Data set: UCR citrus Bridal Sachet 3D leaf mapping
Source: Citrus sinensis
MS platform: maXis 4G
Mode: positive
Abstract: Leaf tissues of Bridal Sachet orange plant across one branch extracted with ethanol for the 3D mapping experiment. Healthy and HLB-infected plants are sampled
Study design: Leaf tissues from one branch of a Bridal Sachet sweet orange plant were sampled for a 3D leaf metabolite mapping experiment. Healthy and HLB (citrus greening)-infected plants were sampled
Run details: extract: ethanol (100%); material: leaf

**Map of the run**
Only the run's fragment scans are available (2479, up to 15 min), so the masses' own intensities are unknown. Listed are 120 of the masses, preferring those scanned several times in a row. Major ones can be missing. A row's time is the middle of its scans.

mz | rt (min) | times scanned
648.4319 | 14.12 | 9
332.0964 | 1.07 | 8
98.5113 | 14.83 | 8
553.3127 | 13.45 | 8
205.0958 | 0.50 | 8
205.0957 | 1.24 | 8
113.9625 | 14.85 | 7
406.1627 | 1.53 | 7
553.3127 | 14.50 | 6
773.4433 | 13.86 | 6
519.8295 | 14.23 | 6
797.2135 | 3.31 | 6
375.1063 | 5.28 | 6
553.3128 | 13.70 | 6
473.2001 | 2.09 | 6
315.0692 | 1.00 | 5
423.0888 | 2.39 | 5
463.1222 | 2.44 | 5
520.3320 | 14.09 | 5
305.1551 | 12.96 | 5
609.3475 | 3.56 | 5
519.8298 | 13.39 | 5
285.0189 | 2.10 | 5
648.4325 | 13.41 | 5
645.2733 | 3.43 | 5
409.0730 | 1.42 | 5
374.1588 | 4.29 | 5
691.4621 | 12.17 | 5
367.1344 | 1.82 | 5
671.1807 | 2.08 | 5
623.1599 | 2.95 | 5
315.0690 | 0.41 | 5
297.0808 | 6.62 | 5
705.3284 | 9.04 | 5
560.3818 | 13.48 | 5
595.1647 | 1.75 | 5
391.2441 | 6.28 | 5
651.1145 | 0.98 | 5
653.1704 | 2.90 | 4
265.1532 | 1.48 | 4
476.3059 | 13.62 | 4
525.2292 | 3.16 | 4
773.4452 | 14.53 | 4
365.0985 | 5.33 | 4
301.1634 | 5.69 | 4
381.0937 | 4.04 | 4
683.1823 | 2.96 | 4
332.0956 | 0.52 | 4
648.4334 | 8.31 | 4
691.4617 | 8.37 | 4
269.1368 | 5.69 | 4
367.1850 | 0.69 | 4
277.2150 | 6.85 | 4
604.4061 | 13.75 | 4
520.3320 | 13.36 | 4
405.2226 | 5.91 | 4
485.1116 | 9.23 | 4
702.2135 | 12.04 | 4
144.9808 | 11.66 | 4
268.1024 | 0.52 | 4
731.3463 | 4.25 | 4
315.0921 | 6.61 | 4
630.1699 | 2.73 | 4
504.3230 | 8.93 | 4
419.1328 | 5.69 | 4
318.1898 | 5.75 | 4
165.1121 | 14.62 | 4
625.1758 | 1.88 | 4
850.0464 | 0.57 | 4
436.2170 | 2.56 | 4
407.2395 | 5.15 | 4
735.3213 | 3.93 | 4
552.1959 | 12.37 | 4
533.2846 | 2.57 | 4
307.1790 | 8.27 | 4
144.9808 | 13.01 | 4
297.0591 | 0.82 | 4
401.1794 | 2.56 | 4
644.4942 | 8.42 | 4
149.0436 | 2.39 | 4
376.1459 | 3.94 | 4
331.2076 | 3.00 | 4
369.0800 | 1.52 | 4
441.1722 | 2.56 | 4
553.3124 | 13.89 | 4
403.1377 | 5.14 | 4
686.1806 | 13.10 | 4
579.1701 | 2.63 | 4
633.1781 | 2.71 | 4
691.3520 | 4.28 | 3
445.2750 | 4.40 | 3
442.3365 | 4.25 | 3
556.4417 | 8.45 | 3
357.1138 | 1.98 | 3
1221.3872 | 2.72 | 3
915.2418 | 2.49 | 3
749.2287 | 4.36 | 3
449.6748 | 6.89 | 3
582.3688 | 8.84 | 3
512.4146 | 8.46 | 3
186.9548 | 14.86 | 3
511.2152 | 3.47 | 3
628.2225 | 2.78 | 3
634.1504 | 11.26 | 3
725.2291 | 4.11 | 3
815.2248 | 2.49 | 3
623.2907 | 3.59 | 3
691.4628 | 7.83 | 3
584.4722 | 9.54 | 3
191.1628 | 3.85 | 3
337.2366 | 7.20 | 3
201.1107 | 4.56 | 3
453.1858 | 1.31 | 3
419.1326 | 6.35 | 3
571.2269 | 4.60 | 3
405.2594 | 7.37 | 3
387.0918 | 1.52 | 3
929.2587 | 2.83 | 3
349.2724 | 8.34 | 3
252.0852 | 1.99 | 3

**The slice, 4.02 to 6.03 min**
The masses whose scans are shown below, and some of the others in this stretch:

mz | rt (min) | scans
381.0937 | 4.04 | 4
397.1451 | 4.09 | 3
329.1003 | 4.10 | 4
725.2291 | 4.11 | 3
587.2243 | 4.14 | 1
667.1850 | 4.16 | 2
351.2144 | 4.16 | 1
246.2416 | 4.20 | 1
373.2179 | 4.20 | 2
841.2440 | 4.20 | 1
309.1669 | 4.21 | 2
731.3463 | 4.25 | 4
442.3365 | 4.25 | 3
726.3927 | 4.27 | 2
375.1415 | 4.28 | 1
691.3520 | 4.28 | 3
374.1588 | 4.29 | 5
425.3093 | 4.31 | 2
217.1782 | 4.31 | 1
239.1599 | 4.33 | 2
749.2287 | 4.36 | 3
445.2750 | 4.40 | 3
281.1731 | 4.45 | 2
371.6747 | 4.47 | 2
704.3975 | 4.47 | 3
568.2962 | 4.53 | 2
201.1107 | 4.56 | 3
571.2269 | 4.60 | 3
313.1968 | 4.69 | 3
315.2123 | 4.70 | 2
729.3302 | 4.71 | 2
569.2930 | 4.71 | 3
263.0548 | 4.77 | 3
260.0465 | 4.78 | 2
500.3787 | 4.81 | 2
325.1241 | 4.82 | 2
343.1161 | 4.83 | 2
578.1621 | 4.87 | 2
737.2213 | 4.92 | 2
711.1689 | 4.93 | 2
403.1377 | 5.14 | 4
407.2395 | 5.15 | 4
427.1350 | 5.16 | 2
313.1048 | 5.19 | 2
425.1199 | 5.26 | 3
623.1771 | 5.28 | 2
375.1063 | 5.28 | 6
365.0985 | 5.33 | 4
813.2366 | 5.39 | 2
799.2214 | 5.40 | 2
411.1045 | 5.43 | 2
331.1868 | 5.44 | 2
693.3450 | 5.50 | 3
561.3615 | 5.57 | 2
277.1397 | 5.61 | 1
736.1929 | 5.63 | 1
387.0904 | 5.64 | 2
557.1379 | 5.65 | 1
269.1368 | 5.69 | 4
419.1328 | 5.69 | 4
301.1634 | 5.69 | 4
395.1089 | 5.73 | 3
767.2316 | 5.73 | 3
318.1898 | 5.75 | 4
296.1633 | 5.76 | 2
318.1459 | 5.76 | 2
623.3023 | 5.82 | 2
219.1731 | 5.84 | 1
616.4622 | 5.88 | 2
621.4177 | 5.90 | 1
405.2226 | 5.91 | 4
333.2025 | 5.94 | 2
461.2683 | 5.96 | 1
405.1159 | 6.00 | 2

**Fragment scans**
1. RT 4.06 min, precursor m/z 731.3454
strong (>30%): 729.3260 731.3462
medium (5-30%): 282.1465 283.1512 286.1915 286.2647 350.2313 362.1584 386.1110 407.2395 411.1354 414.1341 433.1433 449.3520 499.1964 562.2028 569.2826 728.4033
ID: Tentative composition C37H47N8O8+. This ion alone may not settle the call. Confidence 0.58.
Assigned peaks: m/z 286.1915 C17H24N3O+ | m/z 562.2028 C27H28N7O7+ | m/z 731.3462 C37H47N8O8+ (precursor)

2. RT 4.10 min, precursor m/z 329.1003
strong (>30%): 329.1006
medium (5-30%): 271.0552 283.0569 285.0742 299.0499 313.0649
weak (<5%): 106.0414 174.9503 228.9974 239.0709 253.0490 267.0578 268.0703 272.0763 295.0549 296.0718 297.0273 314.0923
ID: Likely formula C18H16O6 ([M+H]+, ion C18H17O6+).

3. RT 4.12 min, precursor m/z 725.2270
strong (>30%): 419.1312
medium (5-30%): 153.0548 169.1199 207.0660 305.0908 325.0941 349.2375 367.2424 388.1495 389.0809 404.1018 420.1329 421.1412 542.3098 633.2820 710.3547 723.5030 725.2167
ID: Tentative composition C33H41O18+. Confidence 0.68.
Structure candidates for C33H40O18 [M+H]+, most likely first: Natsudaidain 3-(4-O-3-hydroxy-3-methylglutaroylglucoside), COc1ccc(-c2oc3c(OC)c(OC)c(OC)c(OC)c3c(=O)c2OC2OC(CO)C(OC(=O)CC(C)(O)CC(=O)O)C(O)C2O)cc1OC, p=0.14 | COc1ccc(-c2oc3c(OC)c(OC)c(OC)c(OC)c3c(=O)c2OC2OC(COC(=O)CC(C)(O)CC(=O)O)C(O)C(O)C2O)cc1OC, p=0.04 | something else, p=0.82
Assigned peaks: m/z 153.0548 C8H9O3+ | m/z 207.0660 C11H11O4+ | m/z 349.2375 C21H33O4+ | m/z 367.2424 C28H31+ | m/z 419.1312 C21H23O9+

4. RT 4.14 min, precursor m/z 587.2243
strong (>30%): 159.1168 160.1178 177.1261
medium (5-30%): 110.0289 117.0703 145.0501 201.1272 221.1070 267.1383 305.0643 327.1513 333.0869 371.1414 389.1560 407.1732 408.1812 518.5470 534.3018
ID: Small ions: 159.1168 C12H15+, 117.0703 C9H9+. Formula: undetermined. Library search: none.

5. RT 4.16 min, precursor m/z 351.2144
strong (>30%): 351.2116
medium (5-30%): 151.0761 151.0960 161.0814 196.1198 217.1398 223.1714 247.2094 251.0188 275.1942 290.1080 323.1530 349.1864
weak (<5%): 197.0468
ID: Tentative composition C20H31O5+. A better scan would help confirm this.

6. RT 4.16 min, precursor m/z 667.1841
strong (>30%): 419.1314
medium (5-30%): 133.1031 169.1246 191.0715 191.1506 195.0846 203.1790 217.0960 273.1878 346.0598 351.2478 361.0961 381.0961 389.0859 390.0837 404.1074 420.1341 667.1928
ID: Tentative composition C30H35O17+. A better scan would help confirm this. Confidence 0.79.
Assigned peaks: m/z 195.0846 C7H15O6+ | m/z 203.1790 C15H23+ | m/z 361.0961 C11H21O13+ | m/z 381.0961 C21H17O7+ | m/z 389.0859 C19H17O9+ | m/z 419.1314 C21H23O9+

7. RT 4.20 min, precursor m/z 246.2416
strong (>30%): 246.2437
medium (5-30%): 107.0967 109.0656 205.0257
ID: Tentative composition C14H32NO2+. A better scan would help confirm this.

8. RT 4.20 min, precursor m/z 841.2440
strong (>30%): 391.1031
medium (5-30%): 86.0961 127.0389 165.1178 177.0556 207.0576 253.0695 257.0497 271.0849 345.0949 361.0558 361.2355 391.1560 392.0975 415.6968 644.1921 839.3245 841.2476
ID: Tentative composition C37H45O22+. A better scan would help confirm this. Confidence 0.79.
Assigned peaks: m/z 127.0389 C6H7O3+ | m/z 177.0556 C10H9O3+ | m/z 253.0695 C12H13O6+ | m/z 257.0497 C7H13O10+ | m/z 345.0949 C18H17O7+ | m/z 361.0558 C17H13O9+ | m/z 361.2355 C22H33O4+

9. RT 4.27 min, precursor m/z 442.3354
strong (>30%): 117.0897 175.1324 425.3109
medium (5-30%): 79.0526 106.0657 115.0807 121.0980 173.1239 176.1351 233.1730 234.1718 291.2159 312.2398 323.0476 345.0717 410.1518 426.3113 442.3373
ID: Tentative composition C21H48NO8+. This ion alone may not settle the call. Confidence 0.72.
Assigned peaks: m/z 79.0526 C6H7+ | m/z 117.0897 C6H13O2+ | m/z 175.1324 C9H19O3+ | m/z 233.1730 C12H25O4+ | m/z 425.3109 C21H45O8+ (loss of NH3) | m/z 442.3373 C21H48NO8+ (precursor)

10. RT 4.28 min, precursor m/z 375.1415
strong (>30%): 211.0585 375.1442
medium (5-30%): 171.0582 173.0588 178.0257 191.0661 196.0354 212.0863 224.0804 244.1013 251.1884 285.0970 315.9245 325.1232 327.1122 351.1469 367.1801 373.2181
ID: Tentative composition C20H23O7+. A better scan would help confirm this. Confidence 0.81.
Structure candidates for C20H22O7 [M+H]+, most likely first: COc1ccc(CC2CC(=O)c3c(cc(OC)c(OC)c3OC)O2)c(O)c1, p=0.15 | 5,6,7,3',4'-Pentamethoxyflavanone, COc1ccc(C2CC(=O)c3c(cc(OC)c(OC)c3OC)O2)cc1OC, p=0.06 | COc1ccc(C=CC(=O)c2c(O)cc(OC)c(OC)c2OC)cc1OC, p=0.05 | something else, p=0.74
Assigned peaks: m/z 173.0588 C11H9O2+ | m/z 211.0585 C10H11O5+ | m/z 285.0970 C13H17O7+ (loss of C7H6) | m/z 375.1442 C20H23O7+ (precursor)

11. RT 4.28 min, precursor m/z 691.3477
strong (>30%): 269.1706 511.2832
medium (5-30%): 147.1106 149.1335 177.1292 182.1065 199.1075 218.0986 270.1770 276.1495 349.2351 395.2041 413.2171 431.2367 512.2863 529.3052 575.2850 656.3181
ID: Neutral losses: C6H12O6 to 511.2832. Small ions: 149.1335 C11H17+. Formula: undetermined. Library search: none.

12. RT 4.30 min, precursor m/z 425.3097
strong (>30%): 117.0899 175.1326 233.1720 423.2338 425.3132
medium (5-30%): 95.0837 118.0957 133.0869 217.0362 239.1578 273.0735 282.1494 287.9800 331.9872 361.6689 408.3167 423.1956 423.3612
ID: Tentative composition C21H45O8+.

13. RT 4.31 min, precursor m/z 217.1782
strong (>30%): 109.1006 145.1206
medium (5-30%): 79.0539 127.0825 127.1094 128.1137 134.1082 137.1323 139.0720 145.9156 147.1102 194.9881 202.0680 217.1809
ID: Likely formula C12H24O3 ([M+H]+, ion C12H25O3+). Confidence 0.92. Likely class: Fatty Acyls. A better scan would help confirm this.
Assigned peaks: m/z 79.0539 C6H7+ | m/z 109.1006 C8H13+ | m/z 137.1323 C10H17+ | m/z 145.1206 C8H17O2+ (loss of C4H8O) | m/z 217.1809 C12H25O3+ (precursor)

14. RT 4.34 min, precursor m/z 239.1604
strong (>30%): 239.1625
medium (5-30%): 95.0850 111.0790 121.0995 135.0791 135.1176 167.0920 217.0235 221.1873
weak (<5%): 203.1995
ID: Appears at about the same time as scan 13, and the two masses fit one molecule, C12H24O3, as [M+H]+ there and [M+Na]+ here. That would make the ion C12H24NaO3+.

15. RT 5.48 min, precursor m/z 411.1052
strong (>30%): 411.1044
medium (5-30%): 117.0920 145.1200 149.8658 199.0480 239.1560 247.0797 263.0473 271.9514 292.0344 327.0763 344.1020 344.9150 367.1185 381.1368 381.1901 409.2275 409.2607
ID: Tentative composition C20H20NaO8+. A better scan would help confirm this.

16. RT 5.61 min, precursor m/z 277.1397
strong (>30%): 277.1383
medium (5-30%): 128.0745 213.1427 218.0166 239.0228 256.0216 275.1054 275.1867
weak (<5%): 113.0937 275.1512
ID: Tentative composition C14H22NaO4+. This ion alone may not settle the call.

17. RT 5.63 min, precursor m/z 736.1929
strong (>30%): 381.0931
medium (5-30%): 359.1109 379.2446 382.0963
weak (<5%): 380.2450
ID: Ranked ion formulas (unconfirmed): C29H38NO21+, score 0.15. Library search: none.

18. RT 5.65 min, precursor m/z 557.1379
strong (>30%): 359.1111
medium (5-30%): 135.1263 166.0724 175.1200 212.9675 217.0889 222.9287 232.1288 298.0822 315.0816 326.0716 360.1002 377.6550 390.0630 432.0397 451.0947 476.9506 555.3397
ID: Tentative composition C26H30KO11+. A better scan would help confirm this. Confidence 0.72.
Assigned peaks: m/z 315.0816 C12H20KO7+ | m/z 451.0947 C19H24KO10+

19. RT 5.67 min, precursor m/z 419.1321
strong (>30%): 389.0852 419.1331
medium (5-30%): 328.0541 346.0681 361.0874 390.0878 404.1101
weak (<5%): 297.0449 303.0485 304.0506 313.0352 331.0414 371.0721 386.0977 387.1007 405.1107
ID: Tentatively 7-Hydroxy-3,3',4',5,6,8-hexamethoxyflavone, COc1ccc(-c2oc3c(OC)c(O)c(OC)c(OC)c3c(=O)c2OC)cc1OC or a related isomer (C21H22O9, [M+H]+). Confidence 0.53. Likely class: Flavonoids.
Assigned peaks: m/z 361.0874 C18H17O8+ (loss of C3H6O) | m/z 371.0721 C19H15O8+ | m/z 389.0852 C19H17O9+ (loss of C2H6) | m/z 419.1331 C21H23O9+ (precursor)

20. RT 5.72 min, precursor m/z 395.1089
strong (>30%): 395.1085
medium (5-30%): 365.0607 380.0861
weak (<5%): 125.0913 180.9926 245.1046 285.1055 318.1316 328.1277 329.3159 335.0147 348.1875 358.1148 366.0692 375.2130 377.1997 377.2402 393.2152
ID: Likely formula C20H20O7 ([M+Na]+, ion C20H20NaO7+). A better scan would help confirm this. Confidence 0.72.
Assigned peaks: m/z 365.0607 C18H14NaO7+ (loss of C2H6) | m/z 395.1085 C20H20NaO7+ (precursor)

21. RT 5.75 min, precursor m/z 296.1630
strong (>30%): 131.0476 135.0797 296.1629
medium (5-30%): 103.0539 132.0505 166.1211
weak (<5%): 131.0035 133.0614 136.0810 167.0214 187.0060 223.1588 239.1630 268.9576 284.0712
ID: [M+H]+ of C19H21NO2, probably Herclavine, COc1ccc(CCN(C)C(=O)C=Cc2ccccc2)cc1. Confidence 0.76. Likely class: Cinnamic acids and derivatives.
Structure candidates for C19H21NO2 [M+H]+, most likely first: Herclavine, COc1ccc(CCN(C)C(=O)C=Cc2ccccc2)cc1, p=0.76 | something else, p=0.24
Assigned peaks: m/z 103.0539 C8H7+ from *C=Cc1ccccc1 | m/z 131.0476 C9H7O+ | m/z 135.0797 C9H11O+ | m/z 166.1211 C10H16NO+ | m/z 296.1629 C19H22NO2+ (precursor)

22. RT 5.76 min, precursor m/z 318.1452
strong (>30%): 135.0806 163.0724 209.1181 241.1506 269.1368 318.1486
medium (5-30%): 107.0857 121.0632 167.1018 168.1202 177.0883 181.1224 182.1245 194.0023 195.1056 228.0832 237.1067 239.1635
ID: Elutes with scan 21, and the two masses fit one molecule, C19H21NO2, as [M+H]+ there and [M+Na]+ here. So this ion is probably C19H21NNaO2+.

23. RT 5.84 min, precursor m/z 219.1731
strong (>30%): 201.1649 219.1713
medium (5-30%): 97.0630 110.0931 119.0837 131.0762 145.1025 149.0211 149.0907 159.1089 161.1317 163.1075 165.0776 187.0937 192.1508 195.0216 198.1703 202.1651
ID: Tentative composition C15H23O+.

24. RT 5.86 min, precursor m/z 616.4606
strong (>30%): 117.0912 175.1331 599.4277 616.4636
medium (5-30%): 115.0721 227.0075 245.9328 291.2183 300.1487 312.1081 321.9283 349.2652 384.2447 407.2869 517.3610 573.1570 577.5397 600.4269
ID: Tentative composition C30H66NO11+. A better scan would help confirm this.

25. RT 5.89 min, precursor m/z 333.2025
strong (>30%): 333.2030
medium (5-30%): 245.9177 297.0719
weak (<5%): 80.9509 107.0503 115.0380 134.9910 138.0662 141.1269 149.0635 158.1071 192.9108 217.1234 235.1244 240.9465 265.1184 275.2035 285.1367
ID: Tentative composition C20H29O4+. A better scan would help confirm this.

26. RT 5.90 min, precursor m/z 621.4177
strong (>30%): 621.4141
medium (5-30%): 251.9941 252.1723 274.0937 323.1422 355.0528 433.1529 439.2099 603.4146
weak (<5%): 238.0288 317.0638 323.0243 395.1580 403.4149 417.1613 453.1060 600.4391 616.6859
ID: Tentative composition C30H62NaO11+. This ion alone may not settle the call.

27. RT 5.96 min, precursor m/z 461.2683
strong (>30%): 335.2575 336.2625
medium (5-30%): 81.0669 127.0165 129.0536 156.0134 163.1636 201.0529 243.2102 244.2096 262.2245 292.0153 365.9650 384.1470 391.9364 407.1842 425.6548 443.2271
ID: Tentative composition C23H42O7P+. Confidence 0.58.
Structure candidates for C23H41O7P [M+H]+, most likely first: CCC=CCC=CCC=CCCCCCCCC(=O)OCC(O)COP(=O)(O)OCC, p=0.38 | CCCCCC=CCC=CCC=CCCCCC(=O)OCC(O)COP(=O)(O)OCC, p=0.16 | something else, p=0.46
Assigned peaks: m/z 129.0536 C6H9O3+ | m/z 243.2102 C18H27+ | m/z 335.2575 C21H35O3+

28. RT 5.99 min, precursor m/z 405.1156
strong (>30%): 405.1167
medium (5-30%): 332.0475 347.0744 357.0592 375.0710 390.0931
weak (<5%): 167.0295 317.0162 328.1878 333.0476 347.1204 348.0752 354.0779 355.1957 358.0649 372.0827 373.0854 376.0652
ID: Likely formula C20H20O9 ([M+H]+, ion C20H21O9+). Confidence 0.83. Likely class: Flavonoids.
Assigned peaks: m/z 347.0744 C17H15O8+ (loss of C3H6O) | m/z 357.0592 C18H13O8+ | m/z 375.0710 C18H15O9+ (loss of C2H6) | m/z 405.1167 C20H21O9+ (precursor)

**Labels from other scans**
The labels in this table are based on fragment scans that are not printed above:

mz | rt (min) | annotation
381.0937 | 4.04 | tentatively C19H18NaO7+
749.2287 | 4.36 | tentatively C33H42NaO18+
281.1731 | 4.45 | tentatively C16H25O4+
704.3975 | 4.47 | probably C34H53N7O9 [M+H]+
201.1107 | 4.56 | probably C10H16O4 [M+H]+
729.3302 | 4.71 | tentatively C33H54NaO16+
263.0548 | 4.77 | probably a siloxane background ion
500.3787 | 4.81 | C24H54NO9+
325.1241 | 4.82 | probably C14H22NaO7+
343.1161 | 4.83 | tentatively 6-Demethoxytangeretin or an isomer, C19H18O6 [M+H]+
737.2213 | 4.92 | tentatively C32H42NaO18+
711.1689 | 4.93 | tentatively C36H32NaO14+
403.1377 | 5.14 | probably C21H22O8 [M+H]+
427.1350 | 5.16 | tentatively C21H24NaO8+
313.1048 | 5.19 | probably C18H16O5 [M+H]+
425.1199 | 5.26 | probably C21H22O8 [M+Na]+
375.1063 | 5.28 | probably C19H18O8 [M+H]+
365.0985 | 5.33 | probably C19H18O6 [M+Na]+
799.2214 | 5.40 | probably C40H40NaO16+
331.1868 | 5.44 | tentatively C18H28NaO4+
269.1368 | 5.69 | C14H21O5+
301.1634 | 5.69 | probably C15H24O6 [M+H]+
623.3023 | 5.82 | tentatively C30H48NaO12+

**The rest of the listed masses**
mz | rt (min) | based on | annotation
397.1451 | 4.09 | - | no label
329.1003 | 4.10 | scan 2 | probably C18H16O6 [M+H]+
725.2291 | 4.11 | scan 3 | tentatively C33H41O18+
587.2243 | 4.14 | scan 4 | no label
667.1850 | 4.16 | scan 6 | tentatively C30H35O17+
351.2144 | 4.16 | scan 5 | tentatively C20H31O5+
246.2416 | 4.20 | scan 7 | tentatively C14H32NO2+
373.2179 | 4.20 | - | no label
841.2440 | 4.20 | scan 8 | tentatively C37H45O22+
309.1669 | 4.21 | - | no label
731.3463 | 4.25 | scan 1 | tentatively C37H47N8O8+
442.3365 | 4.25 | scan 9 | tentatively C21H48NO8+
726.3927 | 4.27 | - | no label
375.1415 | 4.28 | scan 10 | tentatively C20H23O7+
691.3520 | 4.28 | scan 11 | no label
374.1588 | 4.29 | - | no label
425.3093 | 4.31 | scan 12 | tentatively C21H45O8+
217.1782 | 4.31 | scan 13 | probably C12H24O3 [M+H]+
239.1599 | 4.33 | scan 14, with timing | probably [M+Na]+ of the molecule that gives 217.1782 (C12H24O3)
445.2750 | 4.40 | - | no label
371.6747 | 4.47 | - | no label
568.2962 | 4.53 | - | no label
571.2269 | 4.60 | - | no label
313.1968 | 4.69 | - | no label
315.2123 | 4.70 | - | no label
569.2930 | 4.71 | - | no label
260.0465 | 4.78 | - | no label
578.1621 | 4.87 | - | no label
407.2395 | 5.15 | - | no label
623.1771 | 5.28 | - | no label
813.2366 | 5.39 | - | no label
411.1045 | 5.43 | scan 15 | tentatively C20H20NaO8+
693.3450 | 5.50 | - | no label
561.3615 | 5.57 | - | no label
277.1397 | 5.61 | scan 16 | tentatively C14H22NaO4+
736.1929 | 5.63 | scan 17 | no label
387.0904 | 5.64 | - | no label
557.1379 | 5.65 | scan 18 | tentatively C26H30KO11+
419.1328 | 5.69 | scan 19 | tentatively 7-Hydroxy-3,3',4',5,6,8-hexamethoxyflavone or an isomer, C21H22O9 [M+H]+
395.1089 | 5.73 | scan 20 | probably C20H20O7 [M+Na]+
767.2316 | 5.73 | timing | probably [2M+Na]+ of the molecule that gives 395.1089 (C20H20O7)
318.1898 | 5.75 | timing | probably [M+NH4]+ of the molecule that gives 301.1634 (C15H24O6)
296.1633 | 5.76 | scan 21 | likely Herclavine, C19H21NO2 [M+H]+
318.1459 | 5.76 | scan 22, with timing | probably [M+Na]+ of the molecule that gives 296.1633 (likely Herclavine)
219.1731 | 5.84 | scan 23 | tentatively C15H23O+
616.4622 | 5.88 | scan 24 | tentatively C30H66NO11+
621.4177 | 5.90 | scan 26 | tentatively C30H62NaO11+
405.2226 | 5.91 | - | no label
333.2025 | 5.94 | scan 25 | tentatively C20H29O4+
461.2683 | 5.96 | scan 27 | tentatively C23H42O7P+
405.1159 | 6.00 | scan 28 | probably C20H20O9 [M+H]+

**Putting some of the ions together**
- At 4.31 min, 2 masses probably come from one molecule, C12H24O3: 217.1782 [M+H]+ and 239.1599 [M+Na]+.
- At 5.69 min, 2 masses probably come from one molecule, C15H24O6: 301.1634 [M+H]+ and 318.1898 [M+NH4]+.
- At 5.73 min, 2 masses probably come from one molecule, C20H20O7: 395.1089 [M+Na]+ and 767.2316 [2M+Na]+.
- At 5.76 min, 2 masses probably come from one molecule, likely Herclavine (C19H21NO2): 296.1633 [M+H]+ and 318.1459 [M+Na]+.